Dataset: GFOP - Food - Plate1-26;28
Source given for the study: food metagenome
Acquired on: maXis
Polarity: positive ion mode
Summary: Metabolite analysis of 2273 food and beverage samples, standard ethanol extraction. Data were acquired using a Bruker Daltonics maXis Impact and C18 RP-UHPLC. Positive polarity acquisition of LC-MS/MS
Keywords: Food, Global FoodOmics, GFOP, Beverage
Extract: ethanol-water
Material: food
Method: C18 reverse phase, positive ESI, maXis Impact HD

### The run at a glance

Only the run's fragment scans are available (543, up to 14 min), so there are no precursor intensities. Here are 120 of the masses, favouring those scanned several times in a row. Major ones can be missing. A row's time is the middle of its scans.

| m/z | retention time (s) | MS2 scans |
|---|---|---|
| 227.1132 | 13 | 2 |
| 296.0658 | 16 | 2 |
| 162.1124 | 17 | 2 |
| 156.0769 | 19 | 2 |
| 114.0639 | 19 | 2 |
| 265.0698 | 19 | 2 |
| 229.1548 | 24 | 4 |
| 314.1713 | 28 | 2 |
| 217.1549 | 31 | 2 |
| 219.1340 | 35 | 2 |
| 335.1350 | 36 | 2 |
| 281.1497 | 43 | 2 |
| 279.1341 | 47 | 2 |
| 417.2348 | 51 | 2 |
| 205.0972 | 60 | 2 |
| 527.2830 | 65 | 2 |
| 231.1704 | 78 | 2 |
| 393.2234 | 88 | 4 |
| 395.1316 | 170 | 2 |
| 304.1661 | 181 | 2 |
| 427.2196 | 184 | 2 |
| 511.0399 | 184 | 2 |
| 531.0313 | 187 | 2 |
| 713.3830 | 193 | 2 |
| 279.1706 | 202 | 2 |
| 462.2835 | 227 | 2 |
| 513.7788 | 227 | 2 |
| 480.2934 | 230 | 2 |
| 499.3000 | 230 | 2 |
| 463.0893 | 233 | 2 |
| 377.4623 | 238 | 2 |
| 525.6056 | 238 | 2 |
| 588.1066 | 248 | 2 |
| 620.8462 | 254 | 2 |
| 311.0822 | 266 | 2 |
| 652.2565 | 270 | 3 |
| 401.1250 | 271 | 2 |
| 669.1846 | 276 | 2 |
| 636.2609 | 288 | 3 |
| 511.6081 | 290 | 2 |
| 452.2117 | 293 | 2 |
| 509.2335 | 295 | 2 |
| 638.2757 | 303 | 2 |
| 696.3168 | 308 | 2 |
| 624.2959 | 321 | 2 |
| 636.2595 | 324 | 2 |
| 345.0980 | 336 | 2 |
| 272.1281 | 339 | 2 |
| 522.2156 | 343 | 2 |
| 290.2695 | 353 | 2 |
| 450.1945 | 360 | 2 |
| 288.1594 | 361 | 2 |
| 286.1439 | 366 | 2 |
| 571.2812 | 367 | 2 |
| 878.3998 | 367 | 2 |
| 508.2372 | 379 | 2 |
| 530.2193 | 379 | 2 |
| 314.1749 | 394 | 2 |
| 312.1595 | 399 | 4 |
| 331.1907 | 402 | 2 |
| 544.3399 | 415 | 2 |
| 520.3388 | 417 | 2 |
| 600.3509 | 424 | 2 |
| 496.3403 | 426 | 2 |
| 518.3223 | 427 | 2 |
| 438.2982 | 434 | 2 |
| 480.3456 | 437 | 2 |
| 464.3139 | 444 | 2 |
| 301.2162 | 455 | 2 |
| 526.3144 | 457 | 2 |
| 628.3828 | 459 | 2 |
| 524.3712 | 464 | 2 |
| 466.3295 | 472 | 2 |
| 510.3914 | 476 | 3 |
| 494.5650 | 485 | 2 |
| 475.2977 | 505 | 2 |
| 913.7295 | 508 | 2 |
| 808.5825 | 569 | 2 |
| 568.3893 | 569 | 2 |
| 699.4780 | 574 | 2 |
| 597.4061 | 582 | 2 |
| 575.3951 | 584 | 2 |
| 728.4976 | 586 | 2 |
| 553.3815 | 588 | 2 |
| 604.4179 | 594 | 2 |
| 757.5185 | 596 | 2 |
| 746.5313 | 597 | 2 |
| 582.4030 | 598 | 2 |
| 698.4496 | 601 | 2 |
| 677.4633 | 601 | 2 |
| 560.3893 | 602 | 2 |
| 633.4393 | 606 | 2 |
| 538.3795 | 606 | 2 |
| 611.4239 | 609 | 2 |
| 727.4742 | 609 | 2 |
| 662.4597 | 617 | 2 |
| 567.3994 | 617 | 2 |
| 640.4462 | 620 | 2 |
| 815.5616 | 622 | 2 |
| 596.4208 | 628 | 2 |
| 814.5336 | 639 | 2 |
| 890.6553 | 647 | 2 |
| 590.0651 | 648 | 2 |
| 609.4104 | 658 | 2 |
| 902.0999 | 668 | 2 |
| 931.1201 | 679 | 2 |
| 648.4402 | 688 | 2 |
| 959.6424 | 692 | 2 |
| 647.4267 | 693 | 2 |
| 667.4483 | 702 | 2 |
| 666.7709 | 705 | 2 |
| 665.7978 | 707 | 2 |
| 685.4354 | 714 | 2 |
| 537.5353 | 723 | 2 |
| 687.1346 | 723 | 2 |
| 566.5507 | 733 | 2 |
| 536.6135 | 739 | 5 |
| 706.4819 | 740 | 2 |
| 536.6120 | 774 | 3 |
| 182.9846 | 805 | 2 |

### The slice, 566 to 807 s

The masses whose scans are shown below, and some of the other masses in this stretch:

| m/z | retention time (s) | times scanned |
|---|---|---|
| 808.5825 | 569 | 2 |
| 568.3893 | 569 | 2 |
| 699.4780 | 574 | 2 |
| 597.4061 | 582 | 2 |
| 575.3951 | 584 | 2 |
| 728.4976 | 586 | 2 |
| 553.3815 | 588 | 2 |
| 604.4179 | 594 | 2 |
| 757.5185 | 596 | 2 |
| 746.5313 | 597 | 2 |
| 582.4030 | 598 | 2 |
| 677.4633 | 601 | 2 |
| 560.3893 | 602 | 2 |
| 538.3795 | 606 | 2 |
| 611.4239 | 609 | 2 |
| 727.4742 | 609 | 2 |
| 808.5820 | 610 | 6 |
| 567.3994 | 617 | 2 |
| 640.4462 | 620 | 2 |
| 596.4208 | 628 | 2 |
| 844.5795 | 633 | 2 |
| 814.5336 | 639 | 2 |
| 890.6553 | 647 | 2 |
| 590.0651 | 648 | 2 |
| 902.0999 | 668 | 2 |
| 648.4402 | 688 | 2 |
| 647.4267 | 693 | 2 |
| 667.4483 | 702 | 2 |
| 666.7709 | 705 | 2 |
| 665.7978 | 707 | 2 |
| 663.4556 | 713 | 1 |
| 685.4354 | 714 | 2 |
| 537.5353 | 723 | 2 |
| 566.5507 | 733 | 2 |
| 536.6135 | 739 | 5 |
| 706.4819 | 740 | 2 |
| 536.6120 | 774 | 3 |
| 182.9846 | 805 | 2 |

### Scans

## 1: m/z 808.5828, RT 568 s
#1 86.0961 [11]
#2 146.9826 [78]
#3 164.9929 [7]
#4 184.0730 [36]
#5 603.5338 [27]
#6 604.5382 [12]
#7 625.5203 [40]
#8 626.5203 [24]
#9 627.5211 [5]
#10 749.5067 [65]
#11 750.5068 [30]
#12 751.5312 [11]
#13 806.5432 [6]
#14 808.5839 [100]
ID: The ion is C44H84NNaO8P+. Confidence 0.95.
Annotated peaks: m/z 808.5839 C44H84NNaO8P+ (precursor); m/z 750.5068 C40H74NNaO8P+ loss of C4H10; m/z 749.5067 C41H75NaO8P+ loss of C3H9N; m/z 625.5203 C41H69O4+; m/z 164.9929 C2H7NaO5P+; m/z 146.9826 C2H5NaO4P+; m/z 86.0961 C5H12N+

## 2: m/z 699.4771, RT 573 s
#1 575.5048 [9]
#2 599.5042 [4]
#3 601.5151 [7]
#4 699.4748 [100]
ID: Tentatively the lipid PA 36:4 (C39H69O8P, [M+H]+). The selected precursor is its M+2 isotope peak. Confidence 0.60.

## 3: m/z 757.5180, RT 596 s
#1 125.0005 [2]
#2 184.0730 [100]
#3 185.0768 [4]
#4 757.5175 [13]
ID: Best ion formula, uncertain: C41H75NO9P+. The selected precursor is its M+1 isotope peak. Confidence 0.79.

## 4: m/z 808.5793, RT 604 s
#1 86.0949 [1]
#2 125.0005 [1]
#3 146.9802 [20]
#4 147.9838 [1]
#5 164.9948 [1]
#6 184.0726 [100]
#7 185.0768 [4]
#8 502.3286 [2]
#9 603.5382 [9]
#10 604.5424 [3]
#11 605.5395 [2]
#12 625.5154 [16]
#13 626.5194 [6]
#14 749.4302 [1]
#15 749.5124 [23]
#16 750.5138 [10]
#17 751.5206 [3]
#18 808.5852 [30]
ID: Tentatively the lipid PC 38:6 (C46H80NO8P, [M+H]+). The selected precursor is its M+2 isotope peak. Confidence 0.58.

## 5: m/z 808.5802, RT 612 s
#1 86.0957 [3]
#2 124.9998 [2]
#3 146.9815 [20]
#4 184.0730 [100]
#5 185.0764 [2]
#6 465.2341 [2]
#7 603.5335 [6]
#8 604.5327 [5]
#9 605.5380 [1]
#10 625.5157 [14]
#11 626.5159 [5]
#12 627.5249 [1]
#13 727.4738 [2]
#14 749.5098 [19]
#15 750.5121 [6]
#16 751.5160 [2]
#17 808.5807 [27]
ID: Tentatively the lipid PC 38:6 (C46H80NO8P, [M+H]+). The selected precursor is its M+2 isotope peak. Confidence 0.53.

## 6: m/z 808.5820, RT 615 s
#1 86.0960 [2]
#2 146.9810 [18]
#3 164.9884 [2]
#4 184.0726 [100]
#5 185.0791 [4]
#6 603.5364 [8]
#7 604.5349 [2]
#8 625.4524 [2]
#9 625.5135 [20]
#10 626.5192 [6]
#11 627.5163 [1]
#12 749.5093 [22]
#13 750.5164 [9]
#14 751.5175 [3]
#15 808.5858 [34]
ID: Best ion formula, uncertain: C44H84NNaO8P+. Confidence 0.86. Likely class: Glycerophospholipids. This ion alone may not settle the call.
Annotated peaks: m/z 808.5858 C44H84NNaO8P+ (precursor); m/z 749.5093 C41H75NaO8P+ loss of C3H9N; m/z 603.5364 C39H71O4+; m/z 185.0791 C7H14NaO4+; m/z 146.9810 C2H5NaO4P+

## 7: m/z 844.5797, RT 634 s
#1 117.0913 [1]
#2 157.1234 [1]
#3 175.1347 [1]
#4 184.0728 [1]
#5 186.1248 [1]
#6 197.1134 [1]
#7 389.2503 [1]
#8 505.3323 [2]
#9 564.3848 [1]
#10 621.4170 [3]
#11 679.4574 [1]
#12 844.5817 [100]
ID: Best ion formula, uncertain: C47H84NNaO8P+.
Annotated peaks: m/z 844.5817 C47H84NNaO8P+ (precursor); m/z 621.4170 C35H60NO6P+•; m/z 505.3323 C29H48NO4P+•; m/z 186.1248 C11H17NNa+; m/z 175.1347 C12H17N+•; m/z 117.0913 C6H13O2+

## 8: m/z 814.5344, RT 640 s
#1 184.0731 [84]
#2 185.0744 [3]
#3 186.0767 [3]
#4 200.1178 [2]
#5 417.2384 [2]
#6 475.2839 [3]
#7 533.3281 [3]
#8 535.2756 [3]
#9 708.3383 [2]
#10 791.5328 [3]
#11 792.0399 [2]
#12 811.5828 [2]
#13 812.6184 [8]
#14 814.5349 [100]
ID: Best ion formula, uncertain: C45H78NNaO8P+. This ion alone may not settle the call. Confidence 0.53.

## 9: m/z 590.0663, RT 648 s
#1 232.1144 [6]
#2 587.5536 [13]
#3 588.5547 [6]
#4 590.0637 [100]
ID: Likely inorganic or metal-containing ion. This scan alone may not settle the call. Confidence 0.72.

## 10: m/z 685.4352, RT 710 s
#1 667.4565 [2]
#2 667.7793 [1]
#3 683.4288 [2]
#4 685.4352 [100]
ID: The ion is C42H63NaO4P+. This ion alone may not settle the call.

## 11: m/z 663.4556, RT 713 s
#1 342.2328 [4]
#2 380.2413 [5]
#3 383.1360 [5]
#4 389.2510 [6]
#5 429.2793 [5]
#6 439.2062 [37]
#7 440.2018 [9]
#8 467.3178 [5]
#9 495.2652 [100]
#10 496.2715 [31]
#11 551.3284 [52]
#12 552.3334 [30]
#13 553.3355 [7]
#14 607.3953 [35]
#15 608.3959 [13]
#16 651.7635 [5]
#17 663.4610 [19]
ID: [M+H]+, C42H63O4P, CC(C)(C)c1ccc(OP(=O)(Oc2ccc(C(C)(C)C)cc2C(C)(C)C)Oc2ccc(C(C)(C)C)cc2C(C)(C)C)c(C(C)(C)C)c1, Tris(2,4-di-tert-butylphenyl)phosphate [level 2].
Annotated peaks: m/z 663.4610 C42H64O4P+ (precursor); m/z 551.3284 C34H48O4P+ loss of C8H16; m/z 495.2652 C30H40O4P+ loss of C12H24

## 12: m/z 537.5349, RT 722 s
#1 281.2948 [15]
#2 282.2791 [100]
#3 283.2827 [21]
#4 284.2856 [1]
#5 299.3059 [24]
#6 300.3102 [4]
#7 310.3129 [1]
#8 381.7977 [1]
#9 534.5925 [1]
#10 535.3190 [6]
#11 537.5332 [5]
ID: [M+H]+ of C34H68N2O2; a weak lead is N-[2-(hexadecanoylamino)ethyl]hexadecanamide, CCCCCCCCCCCCCCCC(=O)NCCNC(=O)CCCCCCCCCCCCCCC or something close to it. Confidence 0.68. Likely class: Fatty Acyls.
Annotated peaks: m/z 537.5332 C34H69N2O2+ (precursor); m/z 299.3059 C18H39N2O+; m/z 282.2791 C18H36NO+; m/z 281.2948 C18H37N2+

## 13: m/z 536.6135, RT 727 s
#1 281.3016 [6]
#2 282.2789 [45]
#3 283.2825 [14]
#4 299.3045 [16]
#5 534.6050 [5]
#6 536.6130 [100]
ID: Best ion formula, uncertain: C37H78N+.

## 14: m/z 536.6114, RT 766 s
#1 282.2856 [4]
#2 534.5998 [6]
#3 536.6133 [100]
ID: Best ion formula, uncertain: C37H78N+. This scan alone may not settle the call.

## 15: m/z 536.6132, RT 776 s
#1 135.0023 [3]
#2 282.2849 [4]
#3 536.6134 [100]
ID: Best ion formula, uncertain: C37H78N+. This scan alone may not settle the call.

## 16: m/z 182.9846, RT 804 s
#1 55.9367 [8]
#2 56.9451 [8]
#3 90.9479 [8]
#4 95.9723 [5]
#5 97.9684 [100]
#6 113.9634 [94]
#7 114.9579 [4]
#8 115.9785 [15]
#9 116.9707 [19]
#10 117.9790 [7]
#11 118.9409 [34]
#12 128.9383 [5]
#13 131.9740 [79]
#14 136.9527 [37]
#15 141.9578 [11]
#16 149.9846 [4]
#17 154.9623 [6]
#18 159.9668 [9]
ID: Likely inorganic or metal-containing ion. Confidence 0.80.

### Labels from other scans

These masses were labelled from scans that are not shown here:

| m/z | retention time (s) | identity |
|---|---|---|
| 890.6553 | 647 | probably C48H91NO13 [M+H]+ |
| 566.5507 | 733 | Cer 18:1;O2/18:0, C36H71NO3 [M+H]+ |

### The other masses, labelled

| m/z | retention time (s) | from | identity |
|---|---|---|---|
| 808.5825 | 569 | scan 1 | C44H84NNaO8P+ |
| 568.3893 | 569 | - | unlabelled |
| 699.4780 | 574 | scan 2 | perhaps an isotope peak of C39H70O8P+, in a PEG-type series, so probably a contaminant |
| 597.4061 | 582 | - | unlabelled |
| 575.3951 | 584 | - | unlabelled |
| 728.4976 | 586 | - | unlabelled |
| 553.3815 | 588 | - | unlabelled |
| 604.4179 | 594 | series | likely a PEG-type polymer or detergent, in a series 44.026 Da apart in neutral mass |
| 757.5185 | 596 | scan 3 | perhaps an isotope peak of C41H75NO9P+ |
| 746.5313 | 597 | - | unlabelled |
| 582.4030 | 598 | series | likely a PEG-type polymer or detergent, in a series 44.026 Da apart in neutral mass |
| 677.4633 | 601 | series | likely a PEG-type polymer or detergent, in a series 44.026 Da apart in neutral mass |
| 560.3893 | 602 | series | likely a PEG-type polymer or detergent, in a series 44.026 Da apart in neutral mass |
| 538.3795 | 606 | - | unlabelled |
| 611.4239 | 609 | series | likely a PEG-type polymer or detergent, in a series 44.026 Da apart in neutral mass |
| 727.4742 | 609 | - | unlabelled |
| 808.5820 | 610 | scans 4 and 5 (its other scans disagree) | perhaps an isotope peak of C46H81NO8P+ |
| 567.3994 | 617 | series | likely a PEG-type polymer or detergent, in a series 44.026 Da apart in neutral mass |
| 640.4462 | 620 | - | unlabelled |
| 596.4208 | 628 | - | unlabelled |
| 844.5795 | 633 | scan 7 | tentatively C47H84NNaO8P+ |
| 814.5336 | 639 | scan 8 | tentatively C45H78NNaO8P+ |
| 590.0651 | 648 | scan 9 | probably an inorganic or metal-containing ion |
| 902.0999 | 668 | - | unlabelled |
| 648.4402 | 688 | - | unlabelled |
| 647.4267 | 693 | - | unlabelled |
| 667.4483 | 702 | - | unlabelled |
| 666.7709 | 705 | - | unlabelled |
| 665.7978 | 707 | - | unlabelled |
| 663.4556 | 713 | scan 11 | putatively Tris(2,4-di-tert-butylphenyl)phosphate, C42H63O4P [M+H]+, usually a lab contaminant |
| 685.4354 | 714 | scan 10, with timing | probably [M+Na]+ of the molecule that gives 663.4556 (putatively Tris(2,4-di-tert-butylphenyl)phosphate), usually a lab contaminant |
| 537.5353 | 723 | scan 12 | tentatively N-[2-(hexadecanoylamino)ethyl]hexadecanamide or an isomer, C34H68N2O2 [M+H]+, usually a lab contaminant |
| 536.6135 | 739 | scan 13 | tentatively C37H78N+ |
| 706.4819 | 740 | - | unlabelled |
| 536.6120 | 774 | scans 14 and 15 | tentatively C37H78N+ |
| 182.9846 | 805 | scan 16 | probably an inorganic or metal-containing ion |

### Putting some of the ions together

- At 713 s, 2 masses probably come from one molecule, putatively Tris(2,4-di-tert-butylphenyl)phosphate (C42H63O4P), usually a lab contaminant: 663.4556 [M+H]+ and 685.4354 [M+Na]+.